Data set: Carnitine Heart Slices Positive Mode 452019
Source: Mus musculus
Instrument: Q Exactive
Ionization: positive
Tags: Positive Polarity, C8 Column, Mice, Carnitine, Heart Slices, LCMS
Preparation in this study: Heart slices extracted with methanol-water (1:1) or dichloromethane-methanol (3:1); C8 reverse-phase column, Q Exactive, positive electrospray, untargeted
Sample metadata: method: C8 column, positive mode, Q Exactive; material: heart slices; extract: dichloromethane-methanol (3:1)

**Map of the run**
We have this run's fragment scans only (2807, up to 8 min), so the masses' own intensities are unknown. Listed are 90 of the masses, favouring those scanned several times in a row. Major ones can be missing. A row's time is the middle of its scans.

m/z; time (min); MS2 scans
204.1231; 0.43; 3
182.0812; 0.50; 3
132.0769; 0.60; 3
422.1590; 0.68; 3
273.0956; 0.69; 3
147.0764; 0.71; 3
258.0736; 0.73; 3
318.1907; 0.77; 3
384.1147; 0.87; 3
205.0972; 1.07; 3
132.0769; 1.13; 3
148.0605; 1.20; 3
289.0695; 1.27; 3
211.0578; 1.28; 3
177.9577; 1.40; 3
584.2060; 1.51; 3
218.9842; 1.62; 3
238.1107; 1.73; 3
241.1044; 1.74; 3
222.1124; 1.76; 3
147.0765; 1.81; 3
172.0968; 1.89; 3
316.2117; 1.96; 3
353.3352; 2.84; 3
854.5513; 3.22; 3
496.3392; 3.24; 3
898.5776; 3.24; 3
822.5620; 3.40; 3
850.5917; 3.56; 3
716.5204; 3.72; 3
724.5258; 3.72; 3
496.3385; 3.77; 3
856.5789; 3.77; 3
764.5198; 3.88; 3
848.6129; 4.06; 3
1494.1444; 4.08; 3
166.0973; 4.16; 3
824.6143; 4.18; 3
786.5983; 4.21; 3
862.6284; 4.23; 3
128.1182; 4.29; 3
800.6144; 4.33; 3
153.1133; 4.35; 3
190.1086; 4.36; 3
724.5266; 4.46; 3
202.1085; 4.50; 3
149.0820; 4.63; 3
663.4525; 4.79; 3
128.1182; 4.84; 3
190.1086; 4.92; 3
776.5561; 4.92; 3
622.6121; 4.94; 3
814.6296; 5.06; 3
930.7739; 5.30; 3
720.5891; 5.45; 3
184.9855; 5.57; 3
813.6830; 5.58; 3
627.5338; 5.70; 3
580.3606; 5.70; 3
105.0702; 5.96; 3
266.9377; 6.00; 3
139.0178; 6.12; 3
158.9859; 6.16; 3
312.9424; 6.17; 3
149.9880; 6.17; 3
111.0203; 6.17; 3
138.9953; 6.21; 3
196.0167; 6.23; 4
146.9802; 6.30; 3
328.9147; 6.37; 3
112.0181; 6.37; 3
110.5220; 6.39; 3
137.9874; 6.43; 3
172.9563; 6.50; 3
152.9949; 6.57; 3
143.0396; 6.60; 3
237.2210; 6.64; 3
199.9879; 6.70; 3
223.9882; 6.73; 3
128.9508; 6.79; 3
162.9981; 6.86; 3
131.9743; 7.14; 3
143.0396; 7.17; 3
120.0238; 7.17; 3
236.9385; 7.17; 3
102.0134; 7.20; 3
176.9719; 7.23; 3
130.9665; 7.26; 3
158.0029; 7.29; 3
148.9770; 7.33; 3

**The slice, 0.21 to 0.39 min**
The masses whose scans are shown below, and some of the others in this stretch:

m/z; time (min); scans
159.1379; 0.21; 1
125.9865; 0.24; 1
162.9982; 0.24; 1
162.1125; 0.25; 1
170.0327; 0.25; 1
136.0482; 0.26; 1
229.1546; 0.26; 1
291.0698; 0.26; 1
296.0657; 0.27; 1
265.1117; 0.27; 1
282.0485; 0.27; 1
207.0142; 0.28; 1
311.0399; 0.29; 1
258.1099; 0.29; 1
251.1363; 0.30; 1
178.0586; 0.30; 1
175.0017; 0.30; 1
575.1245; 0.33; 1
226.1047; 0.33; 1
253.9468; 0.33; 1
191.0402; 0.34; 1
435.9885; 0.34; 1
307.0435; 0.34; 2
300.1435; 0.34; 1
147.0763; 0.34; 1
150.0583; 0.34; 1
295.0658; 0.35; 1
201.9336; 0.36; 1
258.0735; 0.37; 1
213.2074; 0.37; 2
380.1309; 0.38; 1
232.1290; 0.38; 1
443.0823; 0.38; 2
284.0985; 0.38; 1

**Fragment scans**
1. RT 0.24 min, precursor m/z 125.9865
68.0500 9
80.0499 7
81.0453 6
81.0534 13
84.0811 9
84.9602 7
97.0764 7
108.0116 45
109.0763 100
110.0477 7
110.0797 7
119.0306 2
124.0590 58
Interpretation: No formula scored well. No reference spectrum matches.

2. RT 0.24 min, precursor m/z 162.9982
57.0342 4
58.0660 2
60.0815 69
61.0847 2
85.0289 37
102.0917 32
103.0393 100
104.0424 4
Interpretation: Reads as inorganic or metal-containing ion. A better scan would help confirm this.

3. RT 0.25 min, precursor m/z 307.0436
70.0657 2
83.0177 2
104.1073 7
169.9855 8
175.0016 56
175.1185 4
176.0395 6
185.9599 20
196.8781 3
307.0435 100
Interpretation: Likely Inosine, O=c1nc[nH]c2c1ncn2C1OC(CO)C(O)C1O (C10H12N4O5, [M+K]+). This ion alone may not settle the call.
Assigned peaks:
  307.0435 = C10H12KN4O5+ precursor
  175.0016 = C5H4KN4O+
  169.9855 = C4H5KNO4+

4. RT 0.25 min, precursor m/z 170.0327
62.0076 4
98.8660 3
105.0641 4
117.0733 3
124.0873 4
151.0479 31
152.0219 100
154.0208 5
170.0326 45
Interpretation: Tentatively Creatine, CN(CC(=O)O)C(=N)N (C4H9N3O2, [M+K]+). This ion alone may not settle the call.
Assigned peaks:
  170.0326 = C4H9KN3O2+ precursor
  152.0219 = C4H7KN3O+ (H2O lost)

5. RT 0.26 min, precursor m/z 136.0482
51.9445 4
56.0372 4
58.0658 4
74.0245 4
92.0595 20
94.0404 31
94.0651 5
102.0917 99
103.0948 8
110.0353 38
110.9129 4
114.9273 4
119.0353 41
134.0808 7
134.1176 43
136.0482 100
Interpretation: Losses from the precursor: CO2 to 92.0595. No formula scored well. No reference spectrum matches.

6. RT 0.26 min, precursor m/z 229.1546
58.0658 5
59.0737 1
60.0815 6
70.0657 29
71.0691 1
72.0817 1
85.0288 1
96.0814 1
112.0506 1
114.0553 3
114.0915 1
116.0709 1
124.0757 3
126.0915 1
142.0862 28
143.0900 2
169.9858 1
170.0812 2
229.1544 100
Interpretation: Likely Tmap, CC(C(=O)N1CCCC1C(=O)[O-])[N+](C)(C)C (C11H21N2O3, [M]+). Class: Carboxylic acids and derivatives.
Possible structures for C11H20N2O3 [M]+ (probability):
  Tmap, CC(C(=O)N1CCCC1C(=O)[O-])[N+](C)(C)C, p=70%
  something else, p=30%
Assigned peaks:
  229.1544 = C11H21N2O3+ precursor
  170.0812 = C8H12NO3+ (C3H9N lost)
  142.0862 = C7H12NO2+ (C4H9NO lost)
  124.0757 = C7H10NO+
  114.0915 = C6H12NO+
  114.0553 = C5H8NO2+
  70.0657 = C4H8N+ pyrrolinium (proline/pyrrolidine immonium)
  60.0815 = C3H10N+ protonated trimethylamine
  58.0658 = C3H8N+

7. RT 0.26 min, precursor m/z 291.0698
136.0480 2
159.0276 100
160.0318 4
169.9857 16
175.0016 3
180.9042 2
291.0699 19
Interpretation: Comes out with scan 3, and together they fit one molecule, C10H12N4O5, as [M+K]+ there and [M+Na]+ here. Likely Inosine, O=c1nc[nH]c2c1ncn2C1OC(CO)C(O)C1O (C10H12N4O5, [M+Na]+). Class: Purine nucleosides.
Possible structures for C10H12N4O5 [M+Na]+ (probability):
  Inosine, O=c1nc[nH]c2c1ncn2C1OC(CO)C(O)C1O, p=74%
  Allopurinol riboside, OCC1OC(n2ncc3c(O)ncnc32)C(O)C1O, p=4%
  something else, p=22%
Assigned peaks:
  291.0699 = C10H12N4NaO5+ precursor
  159.0276 = C5H4N4NaO+

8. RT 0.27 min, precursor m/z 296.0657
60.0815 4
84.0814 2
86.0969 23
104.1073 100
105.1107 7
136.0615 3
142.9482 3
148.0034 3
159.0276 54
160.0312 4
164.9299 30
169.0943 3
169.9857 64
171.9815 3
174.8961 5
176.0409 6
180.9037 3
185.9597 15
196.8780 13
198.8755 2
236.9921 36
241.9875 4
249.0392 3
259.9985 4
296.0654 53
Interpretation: Likely Glycero-3-phosphocholine, C[N+](C)(C)CCOP(=O)([O-])OCC(O)CO (C8H20NO6P, [M+K]+).

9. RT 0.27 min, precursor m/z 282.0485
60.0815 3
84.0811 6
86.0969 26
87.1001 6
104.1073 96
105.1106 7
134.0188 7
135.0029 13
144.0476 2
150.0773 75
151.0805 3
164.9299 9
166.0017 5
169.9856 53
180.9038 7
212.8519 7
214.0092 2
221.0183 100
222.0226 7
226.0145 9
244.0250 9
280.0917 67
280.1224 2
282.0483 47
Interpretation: No formula scored well. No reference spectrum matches.

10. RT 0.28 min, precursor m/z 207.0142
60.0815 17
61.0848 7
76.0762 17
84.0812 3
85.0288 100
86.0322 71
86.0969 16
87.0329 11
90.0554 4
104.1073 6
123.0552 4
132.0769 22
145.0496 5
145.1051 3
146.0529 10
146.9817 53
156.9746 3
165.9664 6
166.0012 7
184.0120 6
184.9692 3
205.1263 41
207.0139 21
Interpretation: No formula scored well. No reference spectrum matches.

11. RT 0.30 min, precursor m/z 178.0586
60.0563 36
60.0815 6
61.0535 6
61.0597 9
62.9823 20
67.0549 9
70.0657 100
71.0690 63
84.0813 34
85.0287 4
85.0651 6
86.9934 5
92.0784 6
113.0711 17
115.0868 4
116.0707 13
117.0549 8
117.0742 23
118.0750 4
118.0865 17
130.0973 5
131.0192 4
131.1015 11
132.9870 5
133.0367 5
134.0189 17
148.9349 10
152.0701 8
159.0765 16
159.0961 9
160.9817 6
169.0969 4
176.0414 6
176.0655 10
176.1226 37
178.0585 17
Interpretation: Best ion formula, uncertain: C6H9N3NaO2+. This ion alone may not settle the call. Some main peaks are unassigned, so the spectrum may be mixed.

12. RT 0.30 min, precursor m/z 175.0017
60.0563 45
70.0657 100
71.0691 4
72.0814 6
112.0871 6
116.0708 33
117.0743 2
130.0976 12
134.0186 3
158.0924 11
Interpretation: No formula scored well. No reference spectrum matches.

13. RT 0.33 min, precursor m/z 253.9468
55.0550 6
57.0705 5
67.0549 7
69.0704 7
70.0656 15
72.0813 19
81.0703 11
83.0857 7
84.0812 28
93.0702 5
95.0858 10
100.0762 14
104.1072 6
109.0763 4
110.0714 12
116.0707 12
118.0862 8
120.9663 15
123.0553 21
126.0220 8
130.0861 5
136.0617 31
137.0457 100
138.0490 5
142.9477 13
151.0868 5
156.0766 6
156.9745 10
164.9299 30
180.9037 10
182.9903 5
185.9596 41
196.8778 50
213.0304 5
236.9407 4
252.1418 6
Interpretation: No formula scored well. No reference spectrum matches.

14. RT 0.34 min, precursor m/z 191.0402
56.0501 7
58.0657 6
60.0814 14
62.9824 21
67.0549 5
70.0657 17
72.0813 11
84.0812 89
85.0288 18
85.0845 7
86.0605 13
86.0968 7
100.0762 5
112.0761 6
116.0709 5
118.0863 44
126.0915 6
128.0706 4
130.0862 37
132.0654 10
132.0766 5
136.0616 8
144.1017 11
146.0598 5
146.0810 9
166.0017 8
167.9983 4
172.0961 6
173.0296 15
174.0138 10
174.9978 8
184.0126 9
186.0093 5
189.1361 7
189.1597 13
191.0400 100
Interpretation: Losses from the precursor: NH3 to 174.0138, H2O to 173.0296. No formula scored well. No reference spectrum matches.

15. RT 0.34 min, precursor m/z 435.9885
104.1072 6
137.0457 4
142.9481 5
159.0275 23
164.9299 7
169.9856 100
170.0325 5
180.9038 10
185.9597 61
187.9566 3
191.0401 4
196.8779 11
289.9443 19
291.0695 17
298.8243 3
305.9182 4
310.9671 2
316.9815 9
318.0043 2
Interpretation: Reads as inorganic or metal-containing ion.

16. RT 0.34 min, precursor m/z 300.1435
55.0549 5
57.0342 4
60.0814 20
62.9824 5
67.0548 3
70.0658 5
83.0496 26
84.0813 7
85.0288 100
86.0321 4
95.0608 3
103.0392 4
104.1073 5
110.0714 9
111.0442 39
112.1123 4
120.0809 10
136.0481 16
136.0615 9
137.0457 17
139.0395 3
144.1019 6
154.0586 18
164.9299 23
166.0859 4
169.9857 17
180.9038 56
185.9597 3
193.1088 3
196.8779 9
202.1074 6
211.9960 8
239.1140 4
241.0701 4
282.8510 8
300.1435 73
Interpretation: Best ion formula, uncertain: C14H22NO6+. Class: Fatty Acyls.
Assigned peaks:
  300.1435 = C14H22NO6+ precursor
  202.1074 = C9H16NO4+ (C5H6O2 lost)
  144.1019 = C7H14NO2+
  137.0457 = C4H9O5+
  136.0615 = C4H10NO4+
  120.0809 = C8H10N+
  112.1123 = C7H14N+
  111.0442 = C6H7O2+
  104.1073 = C5H14NO+
  85.0288 = C4H5O2+
  84.0813 = C5H10N+
  83.0496 = C5H7O+
  70.0658 = C4H8N+
  60.0814 = C3H10N+
  55.0549 = C4H7+

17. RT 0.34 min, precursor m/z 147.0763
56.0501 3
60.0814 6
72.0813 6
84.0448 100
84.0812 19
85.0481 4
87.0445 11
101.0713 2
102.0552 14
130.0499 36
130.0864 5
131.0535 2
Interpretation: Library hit: Glutamine; C5H10N2O3; [M+H]+; N=C(O)CCC(N)C(=O)O. Class: Organic acids and derivatives / Carboxylic acids and derivatives.
Assigned peaks:
  130.0499 = C5H8NO3+ (NH3 lost)
  102.0552 = C4H8NO2+ (CH3NO lost)
  101.0713 = C4H9N2O+ (CH2O2 lost)
  84.0448 = C4H6NO+ (CH5NO2 lost)
  56.0501 = C3H6N+ (C2H5NO3 lost)

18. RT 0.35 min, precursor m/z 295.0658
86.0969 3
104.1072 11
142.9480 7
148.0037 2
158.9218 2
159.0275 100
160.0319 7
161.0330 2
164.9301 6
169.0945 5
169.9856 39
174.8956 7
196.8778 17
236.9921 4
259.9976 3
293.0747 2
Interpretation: Best ion formula, uncertain: C10H8N8NaO2+. This ion alone may not settle the call.
Assigned peaks:
  159.0275 = C5H4N4NaO+

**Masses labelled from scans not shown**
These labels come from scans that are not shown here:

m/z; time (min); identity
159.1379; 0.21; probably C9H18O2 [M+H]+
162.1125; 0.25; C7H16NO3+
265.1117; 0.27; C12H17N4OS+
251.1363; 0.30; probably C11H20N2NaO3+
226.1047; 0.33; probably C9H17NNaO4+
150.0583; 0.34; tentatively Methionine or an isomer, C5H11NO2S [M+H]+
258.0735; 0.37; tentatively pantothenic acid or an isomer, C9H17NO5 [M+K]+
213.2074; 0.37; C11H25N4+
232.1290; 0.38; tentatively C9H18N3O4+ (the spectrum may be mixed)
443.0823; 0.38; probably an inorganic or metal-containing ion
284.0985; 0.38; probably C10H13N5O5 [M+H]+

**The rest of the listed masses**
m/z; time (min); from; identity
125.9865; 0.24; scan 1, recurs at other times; unknown (perhaps background, or a peak's tail)
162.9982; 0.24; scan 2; probably an inorganic or metal-containing ion
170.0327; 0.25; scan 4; tentatively Creatine, C4H9N3O2 [M+K]+
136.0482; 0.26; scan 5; unknown
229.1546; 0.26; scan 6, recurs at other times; likely Tmap, C11H21N2O3 [M]+ (perhaps background, or a peak's tail)
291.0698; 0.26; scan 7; likely Inosine, C10H12N4O5 [M+Na]+
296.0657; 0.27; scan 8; likely Glycero-3-phosphocholine, C8H20NO6P [M+K]+
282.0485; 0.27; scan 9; unknown
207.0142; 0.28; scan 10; unknown
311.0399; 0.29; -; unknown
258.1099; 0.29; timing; probably [M+H]+ of the molecule that gives 296.0657 (likely Glycero-3-phosphocholine)
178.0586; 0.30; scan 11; tentatively C6H9N3NaO2+ (the spectrum may be mixed)
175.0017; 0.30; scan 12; unknown
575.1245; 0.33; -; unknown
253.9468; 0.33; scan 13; unknown
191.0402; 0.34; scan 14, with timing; probably [M+2Na-H]+ of the molecule that gives 147.0763 (putatively Glutamine)
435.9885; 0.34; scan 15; probably an inorganic or metal-containing ion
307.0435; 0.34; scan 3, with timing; probably [M+K]+ of the molecule that gives 291.0698 (likely Inosine)
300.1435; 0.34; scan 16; tentatively C14H22NO6+
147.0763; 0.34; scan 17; putatively Glutamine, C5H10N2O3 [M+H]+
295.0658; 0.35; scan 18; tentatively C10H8N8NaO2+
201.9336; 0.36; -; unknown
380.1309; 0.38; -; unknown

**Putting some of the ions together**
- At 0.26 min, 2 masses probably come from one molecule, likely Inosine (C10H12N4O5): 291.0698 [M+Na]+ and 307.0435 [M+K]+.
- At 0.27 min, 2 masses probably come from one molecule, likely Glycero-3-phosphocholine (C8H20NO6P): 296.0657 [M+K]+ and 258.1099 [M+H]+.
- At 0.34 min, 2 masses probably come from one molecule, putatively Glutamine (C5H10N2O3): 147.0763 [M+H]+ and 191.0402 [M+2Na-H]+.